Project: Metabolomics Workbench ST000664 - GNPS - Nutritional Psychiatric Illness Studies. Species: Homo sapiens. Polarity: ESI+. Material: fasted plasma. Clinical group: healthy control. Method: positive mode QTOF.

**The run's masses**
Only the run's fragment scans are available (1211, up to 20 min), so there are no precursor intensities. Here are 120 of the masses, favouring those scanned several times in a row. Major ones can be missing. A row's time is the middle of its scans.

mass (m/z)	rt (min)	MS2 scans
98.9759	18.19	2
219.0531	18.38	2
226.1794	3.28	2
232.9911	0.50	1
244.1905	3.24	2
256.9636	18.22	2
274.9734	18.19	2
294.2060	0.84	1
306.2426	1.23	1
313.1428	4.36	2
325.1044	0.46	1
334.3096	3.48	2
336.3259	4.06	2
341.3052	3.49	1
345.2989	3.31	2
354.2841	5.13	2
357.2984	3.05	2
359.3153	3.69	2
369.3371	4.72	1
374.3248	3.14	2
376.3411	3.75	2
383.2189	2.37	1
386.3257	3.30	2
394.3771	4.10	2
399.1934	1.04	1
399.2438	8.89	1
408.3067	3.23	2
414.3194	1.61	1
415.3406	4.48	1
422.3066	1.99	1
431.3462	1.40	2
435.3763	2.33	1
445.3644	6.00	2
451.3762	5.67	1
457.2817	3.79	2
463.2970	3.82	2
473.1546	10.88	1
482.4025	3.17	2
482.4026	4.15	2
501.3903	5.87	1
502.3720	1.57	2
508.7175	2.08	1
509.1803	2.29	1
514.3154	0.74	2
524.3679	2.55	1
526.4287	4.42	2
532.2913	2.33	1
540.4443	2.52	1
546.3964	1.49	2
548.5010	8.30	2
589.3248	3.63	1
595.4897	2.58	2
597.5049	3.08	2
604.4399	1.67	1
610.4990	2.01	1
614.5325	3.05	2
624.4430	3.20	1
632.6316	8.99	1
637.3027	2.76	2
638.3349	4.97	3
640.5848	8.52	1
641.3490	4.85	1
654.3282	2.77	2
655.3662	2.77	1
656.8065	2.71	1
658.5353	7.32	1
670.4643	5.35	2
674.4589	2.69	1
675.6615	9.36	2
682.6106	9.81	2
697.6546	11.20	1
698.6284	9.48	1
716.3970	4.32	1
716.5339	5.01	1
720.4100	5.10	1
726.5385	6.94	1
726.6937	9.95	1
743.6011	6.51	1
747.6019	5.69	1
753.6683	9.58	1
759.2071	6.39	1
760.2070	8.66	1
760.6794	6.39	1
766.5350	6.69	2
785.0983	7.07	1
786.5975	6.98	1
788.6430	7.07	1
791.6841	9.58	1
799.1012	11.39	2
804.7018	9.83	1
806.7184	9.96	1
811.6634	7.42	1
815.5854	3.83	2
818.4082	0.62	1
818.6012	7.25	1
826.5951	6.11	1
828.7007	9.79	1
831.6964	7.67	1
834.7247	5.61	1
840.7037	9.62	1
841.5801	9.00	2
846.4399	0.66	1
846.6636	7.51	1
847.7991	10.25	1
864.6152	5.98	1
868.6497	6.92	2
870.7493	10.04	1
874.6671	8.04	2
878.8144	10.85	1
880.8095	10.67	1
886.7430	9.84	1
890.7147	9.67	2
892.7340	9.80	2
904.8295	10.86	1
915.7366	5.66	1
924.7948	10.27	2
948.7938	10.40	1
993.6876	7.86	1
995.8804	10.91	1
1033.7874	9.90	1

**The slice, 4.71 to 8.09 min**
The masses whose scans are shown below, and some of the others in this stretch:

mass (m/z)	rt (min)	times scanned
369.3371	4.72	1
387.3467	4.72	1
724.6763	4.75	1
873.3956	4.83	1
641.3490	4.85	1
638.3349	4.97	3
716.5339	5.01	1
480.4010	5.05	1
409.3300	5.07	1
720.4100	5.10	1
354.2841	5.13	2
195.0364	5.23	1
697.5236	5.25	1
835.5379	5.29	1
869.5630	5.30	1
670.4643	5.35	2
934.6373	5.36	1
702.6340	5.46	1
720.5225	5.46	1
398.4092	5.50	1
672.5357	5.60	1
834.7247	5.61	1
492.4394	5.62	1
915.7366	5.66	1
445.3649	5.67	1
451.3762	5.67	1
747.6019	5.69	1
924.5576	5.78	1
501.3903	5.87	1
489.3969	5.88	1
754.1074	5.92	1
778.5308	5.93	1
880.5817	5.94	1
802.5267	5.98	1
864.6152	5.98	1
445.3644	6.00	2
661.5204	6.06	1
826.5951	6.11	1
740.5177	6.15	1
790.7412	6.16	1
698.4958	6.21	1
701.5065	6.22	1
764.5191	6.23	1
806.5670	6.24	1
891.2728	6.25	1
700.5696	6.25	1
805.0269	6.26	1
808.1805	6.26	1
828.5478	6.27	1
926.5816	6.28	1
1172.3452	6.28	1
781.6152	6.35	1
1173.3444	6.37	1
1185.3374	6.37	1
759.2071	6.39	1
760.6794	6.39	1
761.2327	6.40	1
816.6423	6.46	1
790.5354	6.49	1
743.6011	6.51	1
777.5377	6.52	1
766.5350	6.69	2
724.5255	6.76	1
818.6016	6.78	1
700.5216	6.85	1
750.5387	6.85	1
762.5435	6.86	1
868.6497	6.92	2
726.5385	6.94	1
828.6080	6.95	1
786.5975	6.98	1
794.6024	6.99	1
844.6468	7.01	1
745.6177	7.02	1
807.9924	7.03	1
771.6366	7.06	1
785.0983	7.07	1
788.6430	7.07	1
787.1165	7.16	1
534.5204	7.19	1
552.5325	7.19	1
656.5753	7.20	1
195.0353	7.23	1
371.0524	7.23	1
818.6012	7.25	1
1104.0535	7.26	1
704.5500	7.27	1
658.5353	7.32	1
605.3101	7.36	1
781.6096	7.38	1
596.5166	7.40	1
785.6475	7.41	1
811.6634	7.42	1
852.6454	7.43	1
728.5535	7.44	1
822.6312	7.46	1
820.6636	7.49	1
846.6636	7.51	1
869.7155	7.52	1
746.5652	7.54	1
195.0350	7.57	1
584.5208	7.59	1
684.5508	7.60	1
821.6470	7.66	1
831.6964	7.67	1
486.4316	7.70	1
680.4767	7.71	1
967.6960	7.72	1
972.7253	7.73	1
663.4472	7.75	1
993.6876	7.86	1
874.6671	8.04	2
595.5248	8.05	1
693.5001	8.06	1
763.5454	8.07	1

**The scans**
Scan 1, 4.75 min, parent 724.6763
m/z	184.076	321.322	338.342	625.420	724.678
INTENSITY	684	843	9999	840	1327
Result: Tentative composition C45H90NO5+. (p = 0.66).
Peak assignments: 724.678 precursor | 338.342 C22H44NO+

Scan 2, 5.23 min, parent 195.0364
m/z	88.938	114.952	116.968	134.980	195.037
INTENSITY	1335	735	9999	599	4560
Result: Likely inorganic or metal-containing ion. (p = 0.80)

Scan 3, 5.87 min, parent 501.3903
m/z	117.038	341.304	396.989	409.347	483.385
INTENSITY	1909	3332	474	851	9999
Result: Tentative formulas, best first: C32H53O4+ 0.65. The first would be C32H52O4 as [M+H]+. Assuming C32H53O4+: peaks explained: 483.385 C32H51O3+, 409.347 C29H45O+, 341.304 C21H41O3+. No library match.

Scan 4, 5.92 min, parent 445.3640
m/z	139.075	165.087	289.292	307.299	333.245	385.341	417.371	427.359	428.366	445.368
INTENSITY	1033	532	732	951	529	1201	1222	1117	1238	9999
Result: Tentative composition C29H49O3+. (p = 0.80).
Peak assignments: 445.368 precursor | 428.366 C29H48O2+• | 427.359 C29H47O2+ (H2O lost) | 417.371 C28H49O2+ (CO lost) | 307.299 C21H39O+ (C8H10O2 lost) | 139.075 C8H11O2+
Structure candidates for C29H48O3 [M+H]+, most likely first: 0.14 b-hydroxy-4b-methyl-5a-cholest-7-ene-4a-carboxylate, CC(C)CCCC(C)C1CCC2C3=CCC4C(C)(CCC(O)C4(C)C(=O)O)C3CCC21C | 0.05 CC(=O)OC1CCC2(C)C(C1)C(=O)CC1C2CCC2(C)C(C(C)CCCC(C)C)CCC12 | 0.81 something else

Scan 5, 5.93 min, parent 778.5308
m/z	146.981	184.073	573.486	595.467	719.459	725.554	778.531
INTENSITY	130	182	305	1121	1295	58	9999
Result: Tentative composition C42H78NNaO8P+. (p = 0.51). Likely class: Glycerophospholipids.
Peak assignments: 778.531 precursor | 719.459 C39H69NaO8P+ (C3H9N lost) | 146.981 C2H5NaO4P+

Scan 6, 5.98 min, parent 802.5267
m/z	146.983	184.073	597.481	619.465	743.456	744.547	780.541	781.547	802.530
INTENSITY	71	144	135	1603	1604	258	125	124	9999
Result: Tentative composition C44H78NNaO8P+.

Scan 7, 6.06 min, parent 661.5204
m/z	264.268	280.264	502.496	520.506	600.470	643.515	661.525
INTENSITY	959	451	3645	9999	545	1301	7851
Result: Probably PE-Cer 34:1;O2, C36H73N2O6P, as [M+H]+. (p = 0.73).
Peak assignments: 661.525 precursor | 643.515 C36H72N2O5P+ (H2O lost) | 520.506 C34H66NO2+ (C2H8NO4P lost) | 502.496 C34H64NO+ | 280.264 C18H34NO+ | 264.268 C18H34N+

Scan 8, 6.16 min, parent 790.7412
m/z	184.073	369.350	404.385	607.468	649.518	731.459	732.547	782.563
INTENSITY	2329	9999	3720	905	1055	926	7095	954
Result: Tentatively the lipid CE 27:3 (C54H92O2, [M+NH4]+).

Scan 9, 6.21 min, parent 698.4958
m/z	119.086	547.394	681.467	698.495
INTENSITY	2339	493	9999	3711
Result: Tentative composition C42H68NO7+. (p = 0.58).
Peak assignments: 698.495 precursor | 681.467 C42H65O7+ (NH3 lost) | 119.086 C9H11+
Structure candidates for C42H64O7 [M+NH4]+, most likely first: 0.14 CCCCCCCCCCCCCCCCCC(=O)OCC(O)C1OC(c2ccc(C)c(C)c2)OC2COC(c3ccc(C)c(C)c3)OC21 | 0.86 something else

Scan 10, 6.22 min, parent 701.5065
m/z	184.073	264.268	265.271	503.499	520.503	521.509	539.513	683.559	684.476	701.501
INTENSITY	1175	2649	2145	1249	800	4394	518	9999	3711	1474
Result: Tentative composition C39H74O8P+. This spectrum alone may not be enough to confirm it.

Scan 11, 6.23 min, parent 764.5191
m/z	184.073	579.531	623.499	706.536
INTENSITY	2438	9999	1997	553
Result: Tentative composition C43H75NO8P+. This scan alone may not settle the call. (p = 0.73).
Peak assignments: 579.531 C37H71O4+ (C6H4NO4P lost) | 184.073 C5H15NO4P+

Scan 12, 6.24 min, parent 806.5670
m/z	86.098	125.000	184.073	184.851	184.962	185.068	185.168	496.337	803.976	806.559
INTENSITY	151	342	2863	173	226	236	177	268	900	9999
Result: Fragments are those of a phosphatidylcholine. Mass fits PC 38:6, C46H80NO8P, as [M+H]+. Only the total of carbons and double bonds is known.
Peak assignments: 496.337 C24H51NO7P+ | 184.073 C5H15NO4P+ | 125.000 C2H6O4P+

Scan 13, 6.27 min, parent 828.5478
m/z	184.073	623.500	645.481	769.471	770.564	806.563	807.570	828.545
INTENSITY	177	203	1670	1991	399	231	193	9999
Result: Appears at about the same time as scan 12, and the two masses fit one molecule, C46H80NO8P, as [M+H]+ there and [M+Na]+ here. The ion is then C46H80NNaO8P+.

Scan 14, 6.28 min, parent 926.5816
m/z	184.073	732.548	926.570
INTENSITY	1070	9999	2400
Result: Tentative composition C51H86NNaO10P+. This ion alone may not settle the call. (p = 0.65)

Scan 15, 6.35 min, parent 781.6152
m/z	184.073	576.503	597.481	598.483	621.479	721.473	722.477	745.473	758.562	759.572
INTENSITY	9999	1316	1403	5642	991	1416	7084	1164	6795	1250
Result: Tentatively the lipid SM 40:4;O2 (C45H85N2O6P, [M+H]+).

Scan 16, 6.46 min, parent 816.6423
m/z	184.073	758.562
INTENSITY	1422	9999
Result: Tentative composition C46H91NO8P+. This scan alone may not settle the call.

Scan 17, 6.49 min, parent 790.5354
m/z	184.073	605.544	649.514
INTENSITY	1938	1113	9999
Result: Tentative composition C45H77NO8P+.

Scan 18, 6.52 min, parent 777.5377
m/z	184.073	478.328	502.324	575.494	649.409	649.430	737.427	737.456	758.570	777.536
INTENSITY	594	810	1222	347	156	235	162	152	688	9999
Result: Tentative composition C40H78N2O10P+. This scan alone may not settle the call.

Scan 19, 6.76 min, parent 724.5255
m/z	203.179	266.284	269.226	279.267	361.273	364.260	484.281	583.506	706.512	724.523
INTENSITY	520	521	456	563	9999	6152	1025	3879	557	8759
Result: Tentatively the lipid PE O-36:5 (C41H74NO7P, [M+H]+). (p = 0.59).
Peak assignments: 724.523 precursor | 706.512 C41H73NO6P+ (H2O lost) | 583.506 C39H67O3+ (C2H8NO4P lost) | 484.281 C25H43NO6P+ | 364.260 C18H39NO4P+ | 361.273 C23H37O3+ | 279.267 C19H35O+ | 269.226 C20H29+ | 266.284 C18H36N+ | 203.179 C15H23+

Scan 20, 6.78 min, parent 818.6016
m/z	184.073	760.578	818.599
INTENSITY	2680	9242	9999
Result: Tentatively the lipid PC O-40:7 (C48H84NO7P, [M+H]+). (p = 0.70).
Peak assignments: 818.599 precursor | 760.578 C46H81O6P+• | 184.073 C5H15NO4P+

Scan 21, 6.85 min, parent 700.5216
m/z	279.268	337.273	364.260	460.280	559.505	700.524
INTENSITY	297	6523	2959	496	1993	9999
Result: Tentatively the lipid PE O-34:3 (C39H74NO7P, [M+H]+). (p = 0.58).
Peak assignments: 700.524 precursor | 559.505 C37H67O3+ (C2H8NO4P lost) | 460.280 C23H43NO6P+ | 364.260 C18H39NO4P+ | 337.273 C21H37O3+ | 279.268 C19H35O+

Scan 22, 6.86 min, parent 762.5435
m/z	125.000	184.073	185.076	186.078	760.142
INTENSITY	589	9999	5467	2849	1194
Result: Tentative composition C44H77NO7P+. (p = 0.78). Likely class: Glycerophospholipids.
Peak assignments: 184.073 C5H15NO4P+ | 125.000 C2H6O4P+

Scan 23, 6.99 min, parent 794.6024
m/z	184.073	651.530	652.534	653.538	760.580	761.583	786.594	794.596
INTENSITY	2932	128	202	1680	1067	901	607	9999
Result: ether phosphatidylcholine; PC O-38:5; C46H84NO7P; [M+H]+. Only the total of carbons and double bonds is known.
Peak assignments: 794.596 precursor | 760.580 C46H81O6P+• | 184.073 C5H15NO4P+

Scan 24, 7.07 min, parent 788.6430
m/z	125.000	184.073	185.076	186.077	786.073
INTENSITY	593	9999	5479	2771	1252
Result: Tentative composition C45H91NO7P+. This scan alone may not settle the call. (p = 0.66).
Peak assignments: 184.073 C5H15NO4P+ | 125.000 C2H6O4P+

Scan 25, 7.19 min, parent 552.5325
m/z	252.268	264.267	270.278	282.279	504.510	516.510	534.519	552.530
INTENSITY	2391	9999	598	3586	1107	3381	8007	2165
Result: Lipid: Cer 18:1;O2/17:0 (C35H69NO3, [M+H]+).
Peak assignments: 552.530 precursor | 516.510 C35H66NO+ (2 H2O lost) | 504.510 C34H66NO+ (CH4O2 lost) | 282.279 C18H36NO+ | 270.278 C17H36NO+ | 264.267 C18H34N+ | 252.268 C17H34N+

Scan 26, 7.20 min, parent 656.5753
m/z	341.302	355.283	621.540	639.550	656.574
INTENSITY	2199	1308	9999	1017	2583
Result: Precursor loses NH3 to 639.550, H2O + NH3 to 621.540. No formula scored well. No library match.

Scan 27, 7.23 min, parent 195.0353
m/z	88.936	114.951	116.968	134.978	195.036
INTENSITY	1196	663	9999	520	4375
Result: Likely inorganic or metal-containing ion. (p = 0.80)

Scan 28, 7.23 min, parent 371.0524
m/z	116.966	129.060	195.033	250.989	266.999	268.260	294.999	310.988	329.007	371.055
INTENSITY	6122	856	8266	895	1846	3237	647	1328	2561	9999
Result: Likely metal adduct ion. This scan alone may not settle the call. (p = 0.75)

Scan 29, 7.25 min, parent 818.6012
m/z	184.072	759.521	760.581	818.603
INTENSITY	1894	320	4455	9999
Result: Tentative composition C48H85NO7P+. (p = 0.83). Likely class: Glycerophospholipids.
Peak assignments: 818.603 precursor | 760.581 C46H81O6P+•

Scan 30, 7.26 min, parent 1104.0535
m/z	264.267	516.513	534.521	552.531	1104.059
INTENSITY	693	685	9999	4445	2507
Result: Elutes with scan 25, and the two masses fit one molecule, C35H69NO3, as [M+H]+ there and [2M+H]+ here. The ion is then C70H139N2O6+.

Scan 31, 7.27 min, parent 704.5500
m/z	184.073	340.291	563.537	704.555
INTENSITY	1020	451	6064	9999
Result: The ion is C39H79NO7P+. (p = 0.99). Likely class: Glycerophospholipids.
Peak assignments: 704.555 precursor | 563.537 C37H71O3+ (C2H8NO4P lost) | 184.073 C5H15NO4P+

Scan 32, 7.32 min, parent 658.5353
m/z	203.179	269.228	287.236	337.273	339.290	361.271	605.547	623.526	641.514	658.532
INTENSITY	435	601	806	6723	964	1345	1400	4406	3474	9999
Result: Precursor loses NH3 to 641.514. No formula scored well. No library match. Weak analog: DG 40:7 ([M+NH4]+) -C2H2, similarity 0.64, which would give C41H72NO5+.

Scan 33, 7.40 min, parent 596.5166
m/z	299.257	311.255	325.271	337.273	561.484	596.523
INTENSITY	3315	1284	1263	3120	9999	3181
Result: Tentative composition C36H70NO5+.
Peak assignments: 596.523 precursor | 561.484 C36H65O4+ (H2O + NH3 lost) | 337.273 C21H37O3+ | 299.257 C18H35O3+

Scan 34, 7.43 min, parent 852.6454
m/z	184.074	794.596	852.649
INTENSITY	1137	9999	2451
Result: Tentative composition C49H91NO8P+. This scan alone may not settle the call. Some main peaks are unassigned, so the spectrum may be mixed.

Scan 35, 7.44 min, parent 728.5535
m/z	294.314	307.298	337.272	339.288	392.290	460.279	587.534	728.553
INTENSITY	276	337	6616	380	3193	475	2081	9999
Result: Tentatively the lipid PE O-36:3 (C41H78NO7P, [M+H]+). (p = 0.52).
Peak assignments: 728.553 precursor | 460.279 C23H43NO6P+ | 392.290 C20H43NO4P+ | 339.288 C21H39O3+ | 337.272 C21H37O3+ | 307.298 C21H39O+ | 294.314 C20H40N+

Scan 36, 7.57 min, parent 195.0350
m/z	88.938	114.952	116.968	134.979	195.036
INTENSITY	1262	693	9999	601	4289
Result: Likely inorganic or metal-containing ion. (p = 0.80)

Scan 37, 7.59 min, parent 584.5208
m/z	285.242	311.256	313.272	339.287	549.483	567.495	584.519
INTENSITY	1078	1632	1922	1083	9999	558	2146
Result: The ion is C35H70NO5+.

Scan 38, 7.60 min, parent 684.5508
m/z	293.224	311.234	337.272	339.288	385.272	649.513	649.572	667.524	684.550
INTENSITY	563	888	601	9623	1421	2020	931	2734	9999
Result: Likely formula C43H70O5 ([M+NH4]+, ion C43H74NO5+). (p = 0.99). Likely class: Glycerolipids.
Peak assignments: 684.550 precursor | 385.272 C25H37O3+ | 339.288 C21H39O3+ | 337.272 C21H37O3+ | 293.224 C22H29+

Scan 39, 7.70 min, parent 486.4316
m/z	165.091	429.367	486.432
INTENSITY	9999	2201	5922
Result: Tentative composition C32H56NO2+. This scan alone may not settle the call. (p = 0.61).
Peak assignments: 486.432 precursor | 165.091 C10H13O2+

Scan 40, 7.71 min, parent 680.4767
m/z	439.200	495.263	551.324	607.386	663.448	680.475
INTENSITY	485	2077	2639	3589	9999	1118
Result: The ion is C42H67NO4P+.

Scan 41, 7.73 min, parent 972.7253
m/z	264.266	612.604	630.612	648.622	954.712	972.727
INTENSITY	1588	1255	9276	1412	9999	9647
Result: The ion is C54H102NO13+. This scan alone may not settle the call.

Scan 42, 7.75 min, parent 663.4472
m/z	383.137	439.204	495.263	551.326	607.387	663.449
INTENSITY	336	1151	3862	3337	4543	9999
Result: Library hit: Tris(2,4-di-tert-butylphenyl)phosphate; C42H63O4P; [M+H]+; CC(C)(C)c1ccc(OP(=O)(Oc2ccc(C(C)(C)C)cc2C(C)(C)C)Oc2ccc(C(C)(C)C)cc2C(C)(C)C)c(C(C)(C)C)c1. Isomers are not excluded. Belongs to Organic phosphoric acids and derivatives.
Peak assignments: 663.449 precursor | 607.387 C38H56O4P+ (C4H8 lost) | 551.326 C34H48O4P+ (C8H16 lost) | 495.263 C30H40O4P+ (C12H24 lost) | 439.204 C26H32O4P+

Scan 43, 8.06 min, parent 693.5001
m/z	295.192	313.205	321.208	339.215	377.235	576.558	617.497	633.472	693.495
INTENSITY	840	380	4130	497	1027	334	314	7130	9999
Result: Tentative formulas, best first: C39H69N2O8+ 0.10. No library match.

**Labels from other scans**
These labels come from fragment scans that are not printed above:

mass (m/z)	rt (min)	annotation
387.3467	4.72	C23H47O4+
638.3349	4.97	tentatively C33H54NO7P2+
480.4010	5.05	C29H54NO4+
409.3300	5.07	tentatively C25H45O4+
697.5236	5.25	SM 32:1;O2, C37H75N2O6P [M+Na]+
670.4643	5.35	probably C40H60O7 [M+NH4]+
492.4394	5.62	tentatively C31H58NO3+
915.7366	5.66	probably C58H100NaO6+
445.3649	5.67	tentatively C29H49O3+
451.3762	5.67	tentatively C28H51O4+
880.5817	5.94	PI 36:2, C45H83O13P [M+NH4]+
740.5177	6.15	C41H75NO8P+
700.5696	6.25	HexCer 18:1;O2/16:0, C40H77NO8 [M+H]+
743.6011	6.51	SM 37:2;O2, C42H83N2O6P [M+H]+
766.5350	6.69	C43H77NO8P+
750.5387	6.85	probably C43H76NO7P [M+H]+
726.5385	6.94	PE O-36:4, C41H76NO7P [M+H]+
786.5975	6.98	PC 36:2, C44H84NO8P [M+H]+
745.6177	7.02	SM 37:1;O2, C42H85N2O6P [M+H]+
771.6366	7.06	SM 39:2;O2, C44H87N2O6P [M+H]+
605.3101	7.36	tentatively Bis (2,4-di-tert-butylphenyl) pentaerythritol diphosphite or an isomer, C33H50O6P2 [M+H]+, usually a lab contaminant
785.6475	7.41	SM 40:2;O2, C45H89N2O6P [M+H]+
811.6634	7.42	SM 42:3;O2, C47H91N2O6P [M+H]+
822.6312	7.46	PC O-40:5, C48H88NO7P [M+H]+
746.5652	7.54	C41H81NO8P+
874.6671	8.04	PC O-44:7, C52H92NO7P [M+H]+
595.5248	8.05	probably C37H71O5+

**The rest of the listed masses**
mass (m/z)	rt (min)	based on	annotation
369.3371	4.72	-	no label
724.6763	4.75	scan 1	tentatively C45H90NO5+
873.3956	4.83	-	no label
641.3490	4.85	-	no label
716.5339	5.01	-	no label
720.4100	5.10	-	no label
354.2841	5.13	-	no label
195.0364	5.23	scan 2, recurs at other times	probably an inorganic or metal-containing ion (perhaps background, or a peak's tail)
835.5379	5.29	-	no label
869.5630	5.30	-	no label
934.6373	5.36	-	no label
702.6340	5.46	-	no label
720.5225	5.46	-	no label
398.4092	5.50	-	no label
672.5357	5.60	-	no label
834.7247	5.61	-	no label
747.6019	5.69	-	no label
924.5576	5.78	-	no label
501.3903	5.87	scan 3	no label
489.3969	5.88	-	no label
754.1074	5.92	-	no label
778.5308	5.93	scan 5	tentatively C42H78NNaO8P+
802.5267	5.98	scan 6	tentatively C44H78NNaO8P+
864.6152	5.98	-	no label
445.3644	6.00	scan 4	tentatively C29H49O3+
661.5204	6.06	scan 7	likely PE-Cer 34:1;O2, C36H73N2O6P [M+H]+
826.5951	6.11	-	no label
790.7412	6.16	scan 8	tentatively CE 27:3, C54H92O2 [M+NH4]+
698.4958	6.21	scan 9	tentatively C42H68NO7+
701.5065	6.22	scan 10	tentatively C39H74O8P+
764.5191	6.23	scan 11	tentatively C43H75NO8P+
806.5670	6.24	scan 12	PC 38:6, C46H80NO8P [M+H]+
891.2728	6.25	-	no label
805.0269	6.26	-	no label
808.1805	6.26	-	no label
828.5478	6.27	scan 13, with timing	probably [M+Na]+ of the molecule that gives 806.5670 (PC 38:6)
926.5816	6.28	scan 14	tentatively C51H86NNaO10P+
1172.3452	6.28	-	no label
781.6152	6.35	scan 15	tentatively SM 40:4;O2, C45H85N2O6P [M+H]+
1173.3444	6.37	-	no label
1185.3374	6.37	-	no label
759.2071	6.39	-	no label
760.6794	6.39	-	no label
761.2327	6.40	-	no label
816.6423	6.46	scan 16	tentatively C46H91NO8P+
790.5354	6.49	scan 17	tentatively C45H77NO8P+
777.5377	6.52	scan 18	tentatively C40H78N2O10P+
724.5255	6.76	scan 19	tentatively PE O-36:5, C41H74NO7P [M+H]+
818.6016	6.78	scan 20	tentatively PC O-40:7, C48H84NO7P [M+H]+
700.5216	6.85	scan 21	tentatively PE O-34:3, C39H74NO7P [M+H]+
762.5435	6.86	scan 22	tentatively C44H77NO7P+
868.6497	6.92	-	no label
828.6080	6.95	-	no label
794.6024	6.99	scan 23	PC O-38:5, C46H84NO7P [M+H]+
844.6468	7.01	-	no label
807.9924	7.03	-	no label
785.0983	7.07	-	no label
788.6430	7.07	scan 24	tentatively C45H91NO7P+
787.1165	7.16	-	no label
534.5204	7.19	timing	probably [M+H-H2O]+ of the molecule that gives 552.5325 (Cer 18:1;O2/17:0)
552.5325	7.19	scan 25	Cer 18:1;O2/17:0, C35H69NO3 [M+H]+
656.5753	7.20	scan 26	no label
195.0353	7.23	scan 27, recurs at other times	probably an inorganic or metal-containing ion (perhaps background, or a peak's tail)
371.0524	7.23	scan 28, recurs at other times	probably a metal adduct ion (perhaps background, or a peak's tail)
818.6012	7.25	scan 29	tentatively C48H85NO7P+
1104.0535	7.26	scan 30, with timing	probably [2M+H]+ of the molecule that gives 552.5325 (Cer 18:1;O2/17:0)
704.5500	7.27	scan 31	C39H79NO7P+
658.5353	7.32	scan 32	no label
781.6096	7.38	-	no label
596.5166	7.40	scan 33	tentatively C36H70NO5+
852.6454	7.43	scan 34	tentatively C49H91NO8P+ (the spectrum may be mixed)
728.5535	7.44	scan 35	tentatively PE O-36:3, C41H78NO7P [M+H]+
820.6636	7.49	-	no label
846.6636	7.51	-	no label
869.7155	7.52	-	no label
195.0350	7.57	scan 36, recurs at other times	probably an inorganic or metal-containing ion (perhaps background, or a peak's tail)
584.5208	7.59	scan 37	probably C35H70NO5+
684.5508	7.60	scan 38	probably C43H70O5 [M+NH4]+
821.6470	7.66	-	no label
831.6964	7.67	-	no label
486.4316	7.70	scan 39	tentatively C32H56NO2+
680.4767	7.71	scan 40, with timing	probably [M+NH4]+ of the molecule that gives 663.4472 (putatively Tris(2,4-di-tert-butylphenyl)phosphate), usually a lab contaminant
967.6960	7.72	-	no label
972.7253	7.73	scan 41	probably C54H102NO13+
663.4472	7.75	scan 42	putatively Tris(2,4-di-tert-butylphenyl)phosphate, C42H63O4P [M+H]+, usually a lab contaminant
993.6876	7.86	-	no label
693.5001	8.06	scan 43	no label
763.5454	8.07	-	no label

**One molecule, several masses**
- At 6.24 min, 2 masses probably come from one molecule, PC 38:6 (C46H80NO8P): 806.5670 [M+H]+ and 828.5478 [M+Na]+.
- At 7.19 min, 3 masses probably come from one molecule, Cer 18:1;O2/17:0 (C35H69NO3): 552.5325 [M+H]+, 534.5204 [M+H-H2O]+ and 1104.0535 [2M+H]+.
- At 7.75 min, 2 masses probably come from one molecule, putatively Tris(2,4-di-tert-butylphenyl)phosphate (C42H63O4P), usually a lab contaminant: 663.4472 [M+H]+ and 680.4767 [M+NH4]+.